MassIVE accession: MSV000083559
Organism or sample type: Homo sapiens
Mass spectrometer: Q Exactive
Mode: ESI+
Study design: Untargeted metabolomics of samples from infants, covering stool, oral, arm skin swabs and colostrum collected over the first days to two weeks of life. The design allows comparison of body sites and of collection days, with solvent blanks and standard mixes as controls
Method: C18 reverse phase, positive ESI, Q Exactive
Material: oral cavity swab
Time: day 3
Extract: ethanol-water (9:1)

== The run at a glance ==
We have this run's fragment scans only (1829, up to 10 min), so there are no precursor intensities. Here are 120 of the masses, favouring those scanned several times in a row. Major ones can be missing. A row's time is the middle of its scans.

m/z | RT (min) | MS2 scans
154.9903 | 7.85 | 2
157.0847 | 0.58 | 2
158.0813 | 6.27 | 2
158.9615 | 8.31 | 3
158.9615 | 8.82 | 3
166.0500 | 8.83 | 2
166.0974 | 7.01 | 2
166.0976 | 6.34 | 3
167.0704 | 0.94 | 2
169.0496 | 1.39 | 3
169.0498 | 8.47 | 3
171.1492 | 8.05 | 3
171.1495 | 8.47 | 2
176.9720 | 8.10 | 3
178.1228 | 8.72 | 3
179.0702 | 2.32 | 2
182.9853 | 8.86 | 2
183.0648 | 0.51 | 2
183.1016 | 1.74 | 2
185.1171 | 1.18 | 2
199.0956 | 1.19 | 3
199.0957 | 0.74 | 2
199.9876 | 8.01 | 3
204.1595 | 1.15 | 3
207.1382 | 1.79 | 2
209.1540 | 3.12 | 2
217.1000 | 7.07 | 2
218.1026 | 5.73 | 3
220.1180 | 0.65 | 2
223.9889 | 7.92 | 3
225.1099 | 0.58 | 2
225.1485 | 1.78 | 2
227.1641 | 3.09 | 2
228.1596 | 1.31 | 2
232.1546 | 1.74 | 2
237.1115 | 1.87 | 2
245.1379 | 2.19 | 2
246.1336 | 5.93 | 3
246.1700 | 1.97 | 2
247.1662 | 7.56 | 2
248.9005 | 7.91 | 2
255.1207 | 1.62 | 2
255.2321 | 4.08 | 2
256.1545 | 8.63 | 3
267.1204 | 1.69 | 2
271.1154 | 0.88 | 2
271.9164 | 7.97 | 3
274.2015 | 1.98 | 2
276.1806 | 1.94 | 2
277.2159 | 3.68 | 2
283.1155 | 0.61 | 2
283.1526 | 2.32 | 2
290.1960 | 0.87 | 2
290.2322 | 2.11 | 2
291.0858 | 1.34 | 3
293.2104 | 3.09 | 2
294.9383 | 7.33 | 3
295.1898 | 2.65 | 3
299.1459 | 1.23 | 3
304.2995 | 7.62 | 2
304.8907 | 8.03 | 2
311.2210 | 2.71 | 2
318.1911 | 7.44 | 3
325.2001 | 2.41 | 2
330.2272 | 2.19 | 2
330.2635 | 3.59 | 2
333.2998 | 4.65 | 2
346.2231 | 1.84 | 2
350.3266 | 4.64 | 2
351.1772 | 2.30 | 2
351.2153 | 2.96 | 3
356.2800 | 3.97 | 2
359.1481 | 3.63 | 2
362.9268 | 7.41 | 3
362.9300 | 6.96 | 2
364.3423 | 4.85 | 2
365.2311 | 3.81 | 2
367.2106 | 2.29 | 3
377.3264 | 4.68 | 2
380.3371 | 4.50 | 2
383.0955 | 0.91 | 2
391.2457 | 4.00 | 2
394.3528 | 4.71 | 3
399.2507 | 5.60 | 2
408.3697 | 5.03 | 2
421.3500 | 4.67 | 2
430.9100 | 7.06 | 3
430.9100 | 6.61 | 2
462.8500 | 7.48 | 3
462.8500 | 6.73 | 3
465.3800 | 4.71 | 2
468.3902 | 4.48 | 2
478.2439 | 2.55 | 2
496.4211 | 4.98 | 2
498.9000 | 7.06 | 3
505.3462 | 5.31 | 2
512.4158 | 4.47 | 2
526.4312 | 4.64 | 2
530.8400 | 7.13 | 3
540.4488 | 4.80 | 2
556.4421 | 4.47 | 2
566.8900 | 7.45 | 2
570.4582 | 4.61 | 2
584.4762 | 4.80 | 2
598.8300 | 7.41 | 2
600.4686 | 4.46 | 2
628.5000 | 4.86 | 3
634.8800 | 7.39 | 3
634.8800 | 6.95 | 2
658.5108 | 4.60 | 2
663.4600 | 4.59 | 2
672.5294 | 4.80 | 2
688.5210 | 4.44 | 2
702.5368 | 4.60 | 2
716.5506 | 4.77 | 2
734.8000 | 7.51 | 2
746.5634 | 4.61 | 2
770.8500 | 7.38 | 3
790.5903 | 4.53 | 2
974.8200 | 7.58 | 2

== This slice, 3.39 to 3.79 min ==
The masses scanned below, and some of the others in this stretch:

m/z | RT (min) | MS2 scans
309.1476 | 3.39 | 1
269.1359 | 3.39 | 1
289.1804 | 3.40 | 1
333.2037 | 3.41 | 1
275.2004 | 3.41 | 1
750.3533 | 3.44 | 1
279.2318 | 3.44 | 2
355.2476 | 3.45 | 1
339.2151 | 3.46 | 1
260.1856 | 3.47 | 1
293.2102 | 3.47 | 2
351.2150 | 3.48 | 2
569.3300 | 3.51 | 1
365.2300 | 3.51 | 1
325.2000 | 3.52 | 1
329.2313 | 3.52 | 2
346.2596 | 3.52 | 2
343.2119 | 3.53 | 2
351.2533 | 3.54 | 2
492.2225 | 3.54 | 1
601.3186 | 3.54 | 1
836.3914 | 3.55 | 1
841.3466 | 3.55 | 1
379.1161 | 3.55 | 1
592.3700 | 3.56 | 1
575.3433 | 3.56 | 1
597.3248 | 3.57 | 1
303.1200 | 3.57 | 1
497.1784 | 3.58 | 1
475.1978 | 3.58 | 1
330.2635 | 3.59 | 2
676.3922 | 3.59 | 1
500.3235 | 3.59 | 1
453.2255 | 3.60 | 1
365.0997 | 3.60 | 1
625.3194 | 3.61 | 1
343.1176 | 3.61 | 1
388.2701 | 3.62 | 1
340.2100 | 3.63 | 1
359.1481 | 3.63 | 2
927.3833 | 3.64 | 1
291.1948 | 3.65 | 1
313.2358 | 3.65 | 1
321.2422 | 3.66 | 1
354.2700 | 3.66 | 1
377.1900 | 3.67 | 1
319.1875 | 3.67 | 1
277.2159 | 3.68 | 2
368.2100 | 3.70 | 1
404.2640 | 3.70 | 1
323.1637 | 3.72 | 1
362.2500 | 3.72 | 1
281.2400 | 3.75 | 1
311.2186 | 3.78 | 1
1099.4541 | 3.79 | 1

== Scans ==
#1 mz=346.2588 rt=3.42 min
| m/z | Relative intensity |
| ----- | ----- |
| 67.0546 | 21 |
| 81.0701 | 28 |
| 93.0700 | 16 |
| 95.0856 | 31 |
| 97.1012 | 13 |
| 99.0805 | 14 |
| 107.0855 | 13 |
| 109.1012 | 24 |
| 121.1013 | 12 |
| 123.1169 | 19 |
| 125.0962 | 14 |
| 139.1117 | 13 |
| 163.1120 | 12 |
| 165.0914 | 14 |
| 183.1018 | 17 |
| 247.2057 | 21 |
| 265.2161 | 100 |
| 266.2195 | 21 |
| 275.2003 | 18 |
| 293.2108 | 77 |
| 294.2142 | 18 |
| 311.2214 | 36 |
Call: Likely formula C18H32O5 ([M+NH4]+, ion C18H36NO5+).
Peaks: 311.2214: C18H31O4+ (loss of H2O + NH3) | 293.2108: C18H29O3+ (loss of 2 H2O + NH3) | 275.2003: C18H27O2+ | 265.2161: C17H29O2+ | 247.2057: C17H27O+ | 183.1018: C10H15O3+ | 165.0914: C10H13O2+ | 163.1120: C11H15O+ | 139.1117: C9H15O+ | 125.0962: C8H13O+ | 123.1169: C9H15+ | 121.1013: C9H13+ | 109.1012: C8H13+ | 107.0855: C8H11+ | 99.0805: C6H11O+ | 97.1012: C7H13+ | 95.0856: C7H11+ | 93.0700: C7H9+ | 81.0701: C6H9+ | 67.0546: C5H7+

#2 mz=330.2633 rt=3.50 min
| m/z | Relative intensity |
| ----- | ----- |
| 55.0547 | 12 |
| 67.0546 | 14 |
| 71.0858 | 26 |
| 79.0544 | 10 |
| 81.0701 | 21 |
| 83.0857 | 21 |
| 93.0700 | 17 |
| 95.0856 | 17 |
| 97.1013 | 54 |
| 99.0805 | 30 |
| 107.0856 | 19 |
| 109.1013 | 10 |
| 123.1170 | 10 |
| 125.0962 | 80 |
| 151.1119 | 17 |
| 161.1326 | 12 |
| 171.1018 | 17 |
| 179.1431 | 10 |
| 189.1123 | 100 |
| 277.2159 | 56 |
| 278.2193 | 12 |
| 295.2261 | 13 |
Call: Likely formula C18H32O4 ([M+NH4]+, ion C18H36NO4+). Class: Fatty Acyls.
Peaks: 295.2261: C18H31O3+ (loss of H2O + NH3) | 277.2159: C18H29O2+ (loss of 2 H2O + NH3) | 189.1123: C9H17O4+ | 179.1431: C12H19O+ | 171.1018: C9H15O3+ | 161.1326: C12H17+ | 151.1119: C10H15O+ | 125.0962: C8H13O+ | 123.1170: C9H15+ | 109.1013: C8H13+ | 107.0856: C8H11+ | 99.0805: C6H11O+ | 97.1013: C7H13+ | 95.0856: C7H11+ | 93.0700: C7H9+ | 83.0857: C6H11+ | 81.0701: C6H9+ | 79.0544: C6H7+ | 71.0858: C5H11+ | 67.0546: C5H7+ | 55.0547: C4H7+

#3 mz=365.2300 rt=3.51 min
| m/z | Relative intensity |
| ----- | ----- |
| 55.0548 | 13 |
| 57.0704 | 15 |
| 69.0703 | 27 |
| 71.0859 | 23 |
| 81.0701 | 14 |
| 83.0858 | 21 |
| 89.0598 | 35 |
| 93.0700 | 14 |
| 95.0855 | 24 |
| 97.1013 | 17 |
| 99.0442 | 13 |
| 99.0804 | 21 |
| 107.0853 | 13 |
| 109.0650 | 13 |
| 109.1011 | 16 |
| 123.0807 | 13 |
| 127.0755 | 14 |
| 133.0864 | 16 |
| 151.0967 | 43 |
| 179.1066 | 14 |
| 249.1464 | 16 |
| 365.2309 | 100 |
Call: The ion is C21H33O5+.
Peaks: 365.2309: precursor | 179.1066: C11H15O2+ | 151.0967: C6H15O4+ | 127.0755: C7H11O2+ | 123.0807: C8H11O+ | 109.1011: C8H13+ | 109.0650: C7H9O+ | 107.0853: C8H11+ | 99.0804: C6H11O+ | 99.0442: C5H7O2+ | 97.1013: C7H13+ | 95.0855: C7H11+ | 93.0700: C7H9+ | 83.0858: C6H11+ | 81.0701: C6H9+ | 71.0859: C5H11+ | 69.0703: C5H9+ | 57.0704: C4H9+ | 55.0548: C4H7+

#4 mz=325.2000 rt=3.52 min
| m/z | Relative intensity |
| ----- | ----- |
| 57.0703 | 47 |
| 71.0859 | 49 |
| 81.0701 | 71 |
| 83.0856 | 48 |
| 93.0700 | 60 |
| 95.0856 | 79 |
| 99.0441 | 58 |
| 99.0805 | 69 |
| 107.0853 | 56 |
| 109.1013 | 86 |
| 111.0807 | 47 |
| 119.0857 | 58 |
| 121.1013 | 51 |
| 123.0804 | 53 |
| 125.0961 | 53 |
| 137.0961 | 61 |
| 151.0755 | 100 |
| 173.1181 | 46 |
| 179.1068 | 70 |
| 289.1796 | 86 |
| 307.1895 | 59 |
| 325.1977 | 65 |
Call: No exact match. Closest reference: FA 18:3;O2 ([M+H-H2O]+ 293.2111), shifted by +31.9898 (+O2). 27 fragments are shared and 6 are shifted. That gives C18H29O5+. The scaffold is a hypothesis.
Peaks: 325.1977: precursor | 307.1895: C18H27O4+ (loss of H2O) | 179.1068: C11H15O2+ | 151.0755: C9H11O2+ | 137.0961: C9H13O+ | 125.0961: C8H13O+ | 123.0804: C8H11O+ | 121.1013: C9H13+ | 119.0857: C9H11+ | 111.0807: C7H11O+ | 109.1013: C8H13+ | 107.0853: C8H11+ | 99.0441: C5H7O2+ | 95.0856: C7H11+ | 93.0700: C7H9+ | 83.0856: C6H11+ | 81.0701: C6H9+

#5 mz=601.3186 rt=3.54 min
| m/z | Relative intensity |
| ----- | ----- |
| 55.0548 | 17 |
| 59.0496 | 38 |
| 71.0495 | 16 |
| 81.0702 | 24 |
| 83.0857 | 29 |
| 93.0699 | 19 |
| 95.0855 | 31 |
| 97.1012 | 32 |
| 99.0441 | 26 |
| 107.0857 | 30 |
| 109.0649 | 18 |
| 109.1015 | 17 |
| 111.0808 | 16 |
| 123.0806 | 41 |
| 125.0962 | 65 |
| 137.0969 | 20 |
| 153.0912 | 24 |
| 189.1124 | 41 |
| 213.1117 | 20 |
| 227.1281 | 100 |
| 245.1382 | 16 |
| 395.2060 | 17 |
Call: Likely formula C30H48O12 ([M+H]+, ion C30H49O12+). This scan alone may not settle the call.
Peaks: 395.2060: C21H31O7+ | 245.1382: C12H21O5+ | 227.1281: C12H19O4+ | 213.1117: C11H17O4+ | 189.1124: C9H17O4+ | 153.0912: C9H13O2+ | 137.0969: C9H13O+ | 125.0962: C8H13O+ | 123.0806: C8H11O+ | 111.0808: C7H11O+ | 109.1015: C8H13+ | 109.0649: C7H9O+ | 107.0857: C8H11+ | 99.0441: C5H7O2+ | 97.1012: C7H13+ | 95.0855: C7H11+ | 93.0699: C7H9+ | 83.0857: C6H11+ | 81.0702: C6H9+ | 71.0495: C4H7O+ | 59.0496: C3H7O+ | 55.0548: C4H7+

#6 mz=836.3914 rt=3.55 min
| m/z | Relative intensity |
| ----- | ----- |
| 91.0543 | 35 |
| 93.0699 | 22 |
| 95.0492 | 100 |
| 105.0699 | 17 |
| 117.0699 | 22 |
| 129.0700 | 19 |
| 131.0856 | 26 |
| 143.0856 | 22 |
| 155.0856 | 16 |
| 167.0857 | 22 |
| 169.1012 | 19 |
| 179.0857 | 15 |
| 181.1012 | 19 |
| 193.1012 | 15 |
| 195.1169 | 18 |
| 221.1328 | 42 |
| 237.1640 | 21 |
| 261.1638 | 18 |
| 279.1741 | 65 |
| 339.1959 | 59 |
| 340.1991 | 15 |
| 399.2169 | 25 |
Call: Small ions: 169.1012 C13H13+, 155.0856 C12H11+, 143.0856 C11H11+, 131.0856 C10H11+, 129.0700 C10H9+, 117.0699 C9H9+, 105.0699 C8H9+, 95.0492 C6H7O+, 93.0699 C7H9+, 91.0543 C7H7+.

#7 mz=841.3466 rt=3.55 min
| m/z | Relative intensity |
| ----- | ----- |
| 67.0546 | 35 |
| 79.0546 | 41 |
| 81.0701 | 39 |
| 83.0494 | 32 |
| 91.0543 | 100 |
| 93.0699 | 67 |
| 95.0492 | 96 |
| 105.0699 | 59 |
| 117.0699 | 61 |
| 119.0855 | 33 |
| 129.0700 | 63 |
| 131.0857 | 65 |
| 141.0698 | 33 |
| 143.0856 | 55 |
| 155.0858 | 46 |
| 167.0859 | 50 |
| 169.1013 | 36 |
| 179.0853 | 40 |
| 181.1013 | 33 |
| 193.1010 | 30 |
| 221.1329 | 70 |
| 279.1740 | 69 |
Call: Small ions: 169.1013 C13H13+, 155.0858 C12H11+, 143.0856 C11H11+, 141.0698 C11H9+, 131.0857 C10H11+, 129.0700 C10H9+, 119.0855 C9H11+, 117.0699 C9H9+, 105.0699 C8H9+, 95.0492 C6H7O+, 93.0699 C7H9+, 91.0543 C7H7+, 83.0494 C5H7O+, 81.0701 C6H9+, 79.0546 C6H7+, 67.0546 C5H7+.

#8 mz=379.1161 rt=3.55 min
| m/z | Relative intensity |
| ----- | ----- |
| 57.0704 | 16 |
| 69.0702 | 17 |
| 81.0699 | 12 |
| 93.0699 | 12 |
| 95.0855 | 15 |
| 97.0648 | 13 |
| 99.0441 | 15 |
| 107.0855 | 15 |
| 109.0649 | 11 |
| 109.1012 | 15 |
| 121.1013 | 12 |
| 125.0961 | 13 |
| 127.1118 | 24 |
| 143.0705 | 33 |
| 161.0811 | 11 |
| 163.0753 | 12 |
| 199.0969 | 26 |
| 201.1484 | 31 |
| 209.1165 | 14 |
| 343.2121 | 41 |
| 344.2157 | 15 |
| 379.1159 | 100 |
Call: Likely formula C20H20O6 ([M+Na]+, ion C20H20NaO6+). This scan alone may not settle the call.
Possible structures for C20H20O6 [M+Na]+ (probability): Pluviatilol, COc1cc(C2OCC3C(c4ccc5c(c4)OCO5)OCC23)ccc1O, p=0.12 | other, p=0.88
Peaks: 379.1159: precursor | 209.1165: C12H17O3+ | 199.0969: C10H15O4+ | 163.0753: C10H11O2+ | 161.0811: C7H13O4+ | 143.0705: C7H11O3+ | 127.1118: C8H15O+ | 125.0961: C8H13O+ | 121.1013: C9H13+ | 109.1012: C8H13+ | 109.0649: C7H9O+ | 107.0855: C8H11+ | 99.0441: C5H7O2+ | 97.0648: C6H9O+ | 95.0855: C7H11+ | 93.0699: C7H9+ | 81.0699: C6H9+ | 69.0702: C5H9+ | 57.0704: C4H9+

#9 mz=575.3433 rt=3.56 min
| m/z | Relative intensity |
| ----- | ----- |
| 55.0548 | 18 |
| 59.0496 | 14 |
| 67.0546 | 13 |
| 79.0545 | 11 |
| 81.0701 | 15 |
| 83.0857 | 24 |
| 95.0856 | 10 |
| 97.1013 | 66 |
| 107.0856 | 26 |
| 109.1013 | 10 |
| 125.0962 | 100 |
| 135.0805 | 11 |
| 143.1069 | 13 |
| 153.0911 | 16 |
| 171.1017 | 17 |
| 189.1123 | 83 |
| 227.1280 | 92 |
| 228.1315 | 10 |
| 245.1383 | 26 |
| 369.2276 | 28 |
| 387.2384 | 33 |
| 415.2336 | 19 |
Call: Tentative composition C29H51O11+.
Peaks: 415.2336: C21H35O8+ | 387.2384: C20H35O7+ | 369.2276: C20H33O6+ | 245.1383: C12H21O5+ | 227.1280: C12H19O4+ | 189.1123: C9H17O4+ | 171.1017: C9H15O3+ | 153.0911: C9H13O2+ | 143.1069: C8H15O2+ | 135.0805: C9H11O+ | 125.0962: C8H13O+ | 109.1013: C8H13+ | 107.0856: C8H11+ | 97.1013: C7H13+ | 95.0856: C7H11+ | 83.0857: C6H11+ | 81.0701: C6H9+ | 79.0545: C6H7+ | 67.0546: C5H7+ | 59.0496: C3H7O+ | 55.0548: C4H7+

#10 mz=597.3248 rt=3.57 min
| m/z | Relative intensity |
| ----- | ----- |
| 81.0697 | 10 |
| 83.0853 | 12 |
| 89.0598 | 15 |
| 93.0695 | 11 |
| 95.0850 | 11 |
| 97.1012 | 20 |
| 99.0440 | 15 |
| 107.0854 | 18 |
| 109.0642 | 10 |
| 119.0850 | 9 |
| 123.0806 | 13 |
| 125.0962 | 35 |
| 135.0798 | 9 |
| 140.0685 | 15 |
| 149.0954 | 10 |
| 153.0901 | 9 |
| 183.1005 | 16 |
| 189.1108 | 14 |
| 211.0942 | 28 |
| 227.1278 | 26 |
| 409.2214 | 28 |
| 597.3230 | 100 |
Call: Tentative composition C29H50NaO11+.
Peaks: 597.3230: precursor | 227.1278: C12H19O4+ | 211.0942: C9H16NaO4+ | 149.0954: C10H13O+ | 135.0798: C9H11O+ | 125.0962: C8H13O+ | 123.0806: C8H11O+ | 119.0850: C9H11+ | 109.0642: C7H9O+ | 107.0854: C8H11+ | 99.0440: C5H7O2+ | 97.1012: C7H13+ | 95.0850: C7H11+ | 93.0695: C7H9+ | 89.0598: C4H9O2+ | 83.0853: C6H11+ | 81.0697: C6H9+

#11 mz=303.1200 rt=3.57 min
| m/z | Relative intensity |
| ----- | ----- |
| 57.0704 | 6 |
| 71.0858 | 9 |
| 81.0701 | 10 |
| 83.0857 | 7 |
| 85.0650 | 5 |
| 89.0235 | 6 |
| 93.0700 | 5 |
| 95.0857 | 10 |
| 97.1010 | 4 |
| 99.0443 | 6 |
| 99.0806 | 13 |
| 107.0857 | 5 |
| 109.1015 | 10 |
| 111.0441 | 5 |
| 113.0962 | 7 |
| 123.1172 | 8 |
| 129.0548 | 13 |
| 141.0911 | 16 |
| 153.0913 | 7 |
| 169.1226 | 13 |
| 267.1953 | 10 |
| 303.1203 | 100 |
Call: Tentative composition C15H20NaO5+.
Peaks: 303.1203: precursor | 169.1226: C10H17O2+ | 153.0913: C9H13O2+ | 141.0911: C8H13O2+ | 129.0548: C6H9O3+ | 123.1172: C9H15+ | 113.0962: C7H13O+ | 111.0441: C6H7O2+ | 109.1015: C8H13+ | 107.0857: C8H11+ | 99.0806: C6H11O+ | 99.0443: C5H7O2+ | 97.1010: C7H13+ | 95.0857: C7H11+ | 93.0700: C7H9+ | 89.0235: C3H5O3+ | 85.0650: C5H9O+ | 83.0857: C6H11+ | 81.0701: C6H9+ | 71.0858: C5H11+ | 57.0704: C4H9+

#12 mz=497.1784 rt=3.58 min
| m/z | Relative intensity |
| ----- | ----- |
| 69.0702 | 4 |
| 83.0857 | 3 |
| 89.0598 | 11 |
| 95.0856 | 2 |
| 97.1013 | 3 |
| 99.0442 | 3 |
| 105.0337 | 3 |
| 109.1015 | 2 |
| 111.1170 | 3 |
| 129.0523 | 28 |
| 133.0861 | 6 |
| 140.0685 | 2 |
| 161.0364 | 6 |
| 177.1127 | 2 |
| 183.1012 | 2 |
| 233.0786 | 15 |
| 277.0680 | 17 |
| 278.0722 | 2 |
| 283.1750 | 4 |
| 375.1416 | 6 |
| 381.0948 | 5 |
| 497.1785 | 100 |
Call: Likely formula C25H30O9 ([M+Na]+, ion C25H30NaO9+). This scan alone may not settle the call.
Peaks: 497.1785: precursor | 381.0948: C19H18NaO7+ | 375.1416: C18H24NaO7+ | 277.0680: C12H14NaO6+ | 233.0786: C11H14NaO4+ | 183.1012: C10H15O3+ | 177.1127: C8H17O4+ | 133.0861: C6H13O3+ | 129.0523: C4H10NaO3+ | 111.1170: C8H15+ | 109.1015: C8H13+ | 105.0337: C7H5O+ | 99.0442: C5H7O2+ | 97.1013: C7H13+ | 95.0856: C7H11+ | 89.0598: C4H9O2+ | 83.0857: C6H11+ | 69.0702: C5H9+

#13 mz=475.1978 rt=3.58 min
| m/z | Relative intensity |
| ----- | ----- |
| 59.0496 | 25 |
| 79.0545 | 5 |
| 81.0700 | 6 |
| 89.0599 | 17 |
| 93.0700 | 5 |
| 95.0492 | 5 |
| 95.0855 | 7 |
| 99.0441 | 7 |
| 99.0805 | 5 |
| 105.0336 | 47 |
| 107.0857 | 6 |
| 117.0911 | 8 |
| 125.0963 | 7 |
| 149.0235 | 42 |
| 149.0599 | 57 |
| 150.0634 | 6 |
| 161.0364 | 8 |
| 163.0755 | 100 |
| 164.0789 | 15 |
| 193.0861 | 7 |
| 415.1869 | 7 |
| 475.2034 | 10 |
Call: Comes out with scan 12, and the two masses fit one molecule, C25H30O9, as [M+Na]+ there and [M+H]+ here. Tentatively O=C(OCCOCCOCCOCCOCCOC(=O)c1ccccc1)C(=O)c1ccccc1 or a related isomer (C25H30O9, [M+H]+).
Possible structures for C25H30O9 [M+H]+ (probability): O=C(OCCOCCOCCOCCOCCOC(=O)c1ccccc1)C(=O)c1ccccc1, p=0.16 | other, p=0.84
Peaks: 193.0861: C11H13O3+ | 163.0755: C10H11O2+ | 149.0599: C9H9O2+ | 149.0235: C8H5O3+ | 125.0963: C8H13O+ | 117.0911: C6H13O2+ | 107.0857: C8H11+ | 105.0336: C7H5O+ | 99.0805: C6H11O+ | 99.0441: C5H7O2+ | 95.0855: C7H11+ | 95.0492: C6H7O+ | 93.0700: C7H9+ | 89.0599: C4H9O2+ | 81.0700: C6H9+ | 79.0545: C6H7+ | 59.0496: C3H7O+

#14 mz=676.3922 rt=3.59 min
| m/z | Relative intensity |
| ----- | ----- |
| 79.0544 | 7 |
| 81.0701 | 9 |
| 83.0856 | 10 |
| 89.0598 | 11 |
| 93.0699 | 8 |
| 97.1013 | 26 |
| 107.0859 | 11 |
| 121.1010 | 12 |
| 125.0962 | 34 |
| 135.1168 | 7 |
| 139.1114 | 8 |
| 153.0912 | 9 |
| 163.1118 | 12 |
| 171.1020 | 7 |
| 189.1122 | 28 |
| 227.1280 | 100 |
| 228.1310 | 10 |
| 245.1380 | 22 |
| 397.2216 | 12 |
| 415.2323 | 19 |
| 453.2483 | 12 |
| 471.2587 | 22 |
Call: Small ions: 171.1020 C9H15O3+, 163.1118 C11H15O+, 135.1168 C10H15+, 125.0962 C8H13O+, 121.1010 C9H13+, 107.0859 C8H11+, 97.1013 C7H13+, 93.0699 C7H9+, 89.0598 C4H9O2+, 83.0856 C6H11+, 81.0701 C6H9+, 79.0544 C6H7+. Candidate ion formulas, none certain: C33H58NO13+ 0.20.

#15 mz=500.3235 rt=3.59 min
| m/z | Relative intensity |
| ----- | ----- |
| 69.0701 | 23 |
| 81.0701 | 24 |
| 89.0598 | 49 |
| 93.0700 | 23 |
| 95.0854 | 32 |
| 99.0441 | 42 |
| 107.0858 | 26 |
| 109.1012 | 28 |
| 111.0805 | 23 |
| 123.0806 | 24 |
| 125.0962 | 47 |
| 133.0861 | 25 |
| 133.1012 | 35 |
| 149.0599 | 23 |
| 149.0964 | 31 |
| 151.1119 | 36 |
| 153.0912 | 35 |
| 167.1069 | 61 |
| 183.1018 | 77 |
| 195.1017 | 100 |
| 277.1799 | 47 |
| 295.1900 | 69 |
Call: Likely formula C26H42O8 ([M+NH4]+, ion C26H46NO8+). This scan alone may not settle the call.
Peaks: 295.1900: C17H27O4+ | 277.1799: C17H25O3+ | 195.1017: C11H15O3+ | 183.1018: C10H15O3+ | 167.1069: C10H15O2+ | 153.0912: C9H13O2+ | 151.1119: C10H15O+ | 149.0964: C10H13O+ | 149.0599: C9H9O2+ | 133.1012: C10H13+ | 133.0861: C6H13O3+ | 125.0962: C8H13O+ | 123.0806: C8H11O+ | 111.0805: C7H11O+ | 109.1012: C8H13+ | 107.0858: C8H11+ | 99.0441: C5H7O2+ | 95.0854: C7H11+ | 93.0700: C7H9+ | 89.0598: C4H9O2+ | 81.0701: C6H9+ | 69.0701: C5H9+

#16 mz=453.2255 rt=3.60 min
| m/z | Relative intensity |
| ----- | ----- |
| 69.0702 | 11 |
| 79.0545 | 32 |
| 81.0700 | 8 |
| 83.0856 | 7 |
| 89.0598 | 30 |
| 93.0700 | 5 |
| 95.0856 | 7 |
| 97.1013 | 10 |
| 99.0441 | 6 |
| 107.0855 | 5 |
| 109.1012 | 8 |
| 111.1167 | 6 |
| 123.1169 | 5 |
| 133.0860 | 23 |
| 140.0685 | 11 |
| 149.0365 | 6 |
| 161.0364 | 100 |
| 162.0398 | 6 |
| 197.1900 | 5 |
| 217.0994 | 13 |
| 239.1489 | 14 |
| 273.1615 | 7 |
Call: Small ions: 133.0860 C6H13O3+, 123.1169 C9H15+, 111.1167 C8H15+, 109.1012 C8H13+, 107.0855 C8H11+, 99.0441 C5H7O2+, 97.1013 C7H13+, 95.0856 C7H11+, 93.0700 C7H9+, 89.0598 C4H9O2+, 83.0856 C6H11+, 81.0700 C6H9+, 79.0545 C6H7+, 69.0702 C5H9+.

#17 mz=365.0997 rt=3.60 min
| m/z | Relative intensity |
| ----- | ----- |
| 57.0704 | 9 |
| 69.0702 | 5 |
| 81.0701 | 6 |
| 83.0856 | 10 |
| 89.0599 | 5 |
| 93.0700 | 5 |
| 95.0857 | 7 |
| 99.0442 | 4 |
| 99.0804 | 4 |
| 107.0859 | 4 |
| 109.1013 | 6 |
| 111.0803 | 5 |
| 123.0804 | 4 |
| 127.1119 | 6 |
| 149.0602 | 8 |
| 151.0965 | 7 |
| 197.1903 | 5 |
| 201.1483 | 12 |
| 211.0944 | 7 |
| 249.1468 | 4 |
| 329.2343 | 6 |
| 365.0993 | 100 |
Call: Likely formula C19H18O6 ([M+Na]+, ion C19H18NaO6+). This scan alone may not settle the call.
Peaks: 365.0993: precursor | 149.0602: C9H9O2+ | 123.0804: C8H11O+ | 111.0803: C7H11O+ | 109.1013: C8H13+ | 107.0859: C8H11+ | 99.0804: C6H11O+ | 99.0442: C5H7O2+ | 95.0857: C7H11+ | 93.0700: C7H9+ | 89.0599: C4H9O2+ | 83.0856: C6H11+ | 81.0701: C6H9+ | 69.0702: C5H9+ | 57.0704: C4H9+

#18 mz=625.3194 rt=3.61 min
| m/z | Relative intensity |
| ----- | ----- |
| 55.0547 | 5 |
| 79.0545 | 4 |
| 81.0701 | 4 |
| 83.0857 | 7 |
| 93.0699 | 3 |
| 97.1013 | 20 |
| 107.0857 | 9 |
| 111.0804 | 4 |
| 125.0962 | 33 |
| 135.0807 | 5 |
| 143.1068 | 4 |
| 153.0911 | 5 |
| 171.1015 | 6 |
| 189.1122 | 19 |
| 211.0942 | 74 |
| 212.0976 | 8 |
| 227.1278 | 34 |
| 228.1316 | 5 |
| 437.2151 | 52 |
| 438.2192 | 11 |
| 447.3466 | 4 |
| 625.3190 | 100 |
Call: Tentative composition C30H50NaO12+.
Peaks: 625.3190: precursor | 437.2151: C21H34NaO8+ | 227.1278: C12H19O4+ | 211.0942: C9H16NaO4+ | 189.1122: C9H17O4+ | 171.1015: C9H15O3+ | 153.0911: C9H13O2+ | 143.1068: C8H15O2+ | 135.0807: C9H11O+ | 125.0962: C8H13O+ | 111.0804: C7H11O+ | 107.0857: C8H11+ | 97.1013: C7H13+ | 93.0699: C7H9+ | 83.0857: C6H11+ | 81.0701: C6H9+ | 79.0545: C6H7+ | 55.0547: C4H7+

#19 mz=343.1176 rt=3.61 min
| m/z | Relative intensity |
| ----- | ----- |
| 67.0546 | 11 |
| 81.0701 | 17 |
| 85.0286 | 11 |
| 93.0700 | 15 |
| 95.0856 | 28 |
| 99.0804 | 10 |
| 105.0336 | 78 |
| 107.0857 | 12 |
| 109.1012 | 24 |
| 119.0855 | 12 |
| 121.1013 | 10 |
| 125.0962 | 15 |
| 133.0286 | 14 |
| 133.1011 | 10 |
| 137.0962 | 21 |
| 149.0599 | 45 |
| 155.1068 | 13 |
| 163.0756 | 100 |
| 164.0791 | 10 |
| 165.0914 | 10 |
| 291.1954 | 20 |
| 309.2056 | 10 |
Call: Comes out with scan 17, and together they fit one molecule, C19H18O6, as [M+Na]+ there and [M+H]+ here. That would make the ion C19H19O6+.
Possible structures for C19H18O6 [M+H]+ (probability): 2-[2-(2-oxo-2-phenylacetyl)oxyethoxy]ethyl benzoate, O=C(OCCOCCOC(=O)c1ccccc1)C(=O)c1ccccc1, p=0.25 | [3-(2-benzoyloxyethoxy)-3-oxopropyl] benzoate, O=C(CCOC(=O)c1ccccc1)OCCOC(=O)c1ccccc1, p=0.04 | other, p=0.71
Peaks: 165.0914: C10H13O2+ | 163.0756: C10H11O2+ | 149.0599: C9H9O2+ | 137.0962: C9H13O+ | 133.1011: C10H13+ | 133.0286: C8H5O2+ | 125.0962: C8H13O+ | 121.1013: C9H13+ | 119.0855: C9H11+ | 109.1012: C8H13+ | 107.0857: C8H11+ | 105.0336: C7H5O+ | 99.0804: C6H11O+ | 95.0856: C7H11+ | 93.0700: C7H9+ | 85.0286: C4H5O2+ | 81.0701: C6H9+ | 67.0546: C5H7+

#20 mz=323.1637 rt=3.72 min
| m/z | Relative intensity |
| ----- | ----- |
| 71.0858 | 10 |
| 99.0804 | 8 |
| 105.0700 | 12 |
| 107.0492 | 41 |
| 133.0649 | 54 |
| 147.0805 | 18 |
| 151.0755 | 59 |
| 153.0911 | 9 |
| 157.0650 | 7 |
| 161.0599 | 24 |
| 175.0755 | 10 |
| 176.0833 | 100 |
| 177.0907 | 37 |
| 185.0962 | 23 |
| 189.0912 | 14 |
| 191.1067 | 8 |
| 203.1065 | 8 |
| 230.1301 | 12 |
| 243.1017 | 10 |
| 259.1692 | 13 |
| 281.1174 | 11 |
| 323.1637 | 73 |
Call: The ion is best explained as C21H23O3+.
Peaks: 323.1637: precursor | 281.1174: C18H17O3+ (loss of C3H6) | 243.1017: C15H15O3+ (loss of C6H8) | 230.1301: C15H18O2+• | 203.1065: C13H15O2+ | 191.1067: C12H15O2+ | 189.0912: C12H13O2+ | 185.0962: C13H13O+ | 177.0907: C11H13O2+ | 176.0833: C11H12O2+• | 175.0755: C11H11O2+ | 161.0599: C10H9O2+ | 157.0650: C11H9O+ | 153.0911: C9H13O2+ | 151.0755: C9H11O2+ | 147.0805: C10H11O+ | 133.0649: C9H9O+ | 107.0492: C7H7O+ | 105.0700: C8H9+ | 99.0804: C6H11O+ | 71.0858: C5H11+

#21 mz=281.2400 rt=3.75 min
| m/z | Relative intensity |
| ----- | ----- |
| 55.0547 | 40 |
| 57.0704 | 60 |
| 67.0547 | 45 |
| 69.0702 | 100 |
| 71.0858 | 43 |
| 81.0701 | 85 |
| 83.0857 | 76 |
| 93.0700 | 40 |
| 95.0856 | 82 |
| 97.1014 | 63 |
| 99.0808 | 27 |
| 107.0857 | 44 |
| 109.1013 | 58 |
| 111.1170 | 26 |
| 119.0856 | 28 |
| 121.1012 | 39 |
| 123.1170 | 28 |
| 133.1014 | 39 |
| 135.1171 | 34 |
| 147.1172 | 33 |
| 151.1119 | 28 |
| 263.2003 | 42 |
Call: Small ions: 81.0701 C6H9+, 71.0858 C5H11+, 69.0702 C5H9+, 67.0547 C5H7+, 57.0704 C4H9+, 55.0547 C4H7+.

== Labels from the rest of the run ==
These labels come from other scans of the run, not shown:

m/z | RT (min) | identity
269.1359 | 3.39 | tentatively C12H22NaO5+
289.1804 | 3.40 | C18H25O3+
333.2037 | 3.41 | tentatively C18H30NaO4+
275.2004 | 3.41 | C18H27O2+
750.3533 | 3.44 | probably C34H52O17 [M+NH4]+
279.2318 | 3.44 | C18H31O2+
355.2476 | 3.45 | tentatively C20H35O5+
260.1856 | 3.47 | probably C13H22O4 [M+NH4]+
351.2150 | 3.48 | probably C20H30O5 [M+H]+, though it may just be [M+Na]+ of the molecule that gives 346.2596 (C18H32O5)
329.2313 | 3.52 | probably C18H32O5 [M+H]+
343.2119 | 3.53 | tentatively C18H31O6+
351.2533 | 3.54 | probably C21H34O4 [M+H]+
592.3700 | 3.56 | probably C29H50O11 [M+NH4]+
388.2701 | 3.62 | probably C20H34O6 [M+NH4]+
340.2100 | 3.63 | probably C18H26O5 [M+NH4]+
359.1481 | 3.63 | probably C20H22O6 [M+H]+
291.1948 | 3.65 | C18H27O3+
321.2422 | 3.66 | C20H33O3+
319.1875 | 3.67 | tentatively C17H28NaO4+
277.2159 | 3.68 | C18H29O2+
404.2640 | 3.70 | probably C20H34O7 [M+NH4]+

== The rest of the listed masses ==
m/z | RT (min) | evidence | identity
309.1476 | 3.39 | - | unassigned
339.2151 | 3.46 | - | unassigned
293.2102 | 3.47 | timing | probably [M+H-2H2O]+ of the molecule that gives 329.2313 (C18H32O5)
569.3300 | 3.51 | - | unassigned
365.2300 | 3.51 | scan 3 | C21H33O5+
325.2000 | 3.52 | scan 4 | C18H29O5+
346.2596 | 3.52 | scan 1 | probably C18H32O5 [M+NH4]+
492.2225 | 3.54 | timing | probably [M+NH4]+ of the molecule that gives 475.1978 (C25H30O9), usually a lab contaminant
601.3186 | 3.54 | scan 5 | probably C30H48O12 [M+H]+
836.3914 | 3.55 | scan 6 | unassigned
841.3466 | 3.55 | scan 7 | unassigned
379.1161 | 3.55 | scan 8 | probably C20H20O6 [M+Na]+
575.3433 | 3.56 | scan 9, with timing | probably [M+H]+ of the molecule that gives 592.3700 (C29H50O11)
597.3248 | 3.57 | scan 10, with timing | probably [M+Na]+ of the molecule that gives 592.3700 (C29H50O11)
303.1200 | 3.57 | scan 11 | tentatively C15H20NaO5+
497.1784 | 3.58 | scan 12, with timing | probably [M+Na]+ of the molecule that gives 475.1978 (C25H30O9), usually a lab contaminant
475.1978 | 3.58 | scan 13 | tentatively O=C(OCCOCCOCCOCCOCCOC(=O)c1ccccc1)C(=O)c1ccccc1 or an isomer, C25H30O9 [M+H]+, usually a lab contaminant
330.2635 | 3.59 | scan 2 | probably C18H32O4 [M+NH4]+
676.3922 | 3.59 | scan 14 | unassigned
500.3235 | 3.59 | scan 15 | probably C26H42O8 [M+NH4]+
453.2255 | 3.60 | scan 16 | unassigned
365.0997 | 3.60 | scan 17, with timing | probably [M+Na]+ of the molecule that gives 343.1176 (C19H18O6)
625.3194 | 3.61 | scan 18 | tentatively C30H50NaO12+
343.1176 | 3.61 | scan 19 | probably C19H18O6 [M+H]+
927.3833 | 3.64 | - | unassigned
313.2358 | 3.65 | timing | probably [M+H]+ of the molecule that gives 330.2635 (C18H32O4)
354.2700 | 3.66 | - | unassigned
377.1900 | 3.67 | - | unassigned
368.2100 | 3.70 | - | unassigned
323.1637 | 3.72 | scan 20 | C21H23O3+
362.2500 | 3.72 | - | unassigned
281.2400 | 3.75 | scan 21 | unassigned
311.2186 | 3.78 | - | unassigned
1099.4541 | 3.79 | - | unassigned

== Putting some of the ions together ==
- At 3.52 min, 2 masses probably come from one molecule, C18H32O5: 329.2313 [M+H]+ and 293.2102 [M+H-2H2O]+.
- At 3.56 min, 3 masses probably come from one molecule, C29H50O11: 592.3700 [M+NH4]+, 575.3433 [M+H]+ and 597.3248 [M+Na]+.
- At 3.58 min, 3 masses probably come from one molecule, tentatively O=C(OCCOCCOCCOCCOCCOC(=O)c1ccccc1)C(=O)c1ccccc1 or an isomer (C25H30O9), usually a lab contaminant: 475.1978 [M+H]+, 497.1784 [M+Na]+ and 492.2225 [M+NH4]+.
- At 3.59 min, 2 masses probably come from one molecule, C18H32O4: 330.2635 [M+NH4]+ and 313.2358 [M+H]+.
- At 3.61 min, 2 masses probably come from one molecule, C19H18O6: 343.1176 [M+H]+ and 365.0997 [M+Na]+.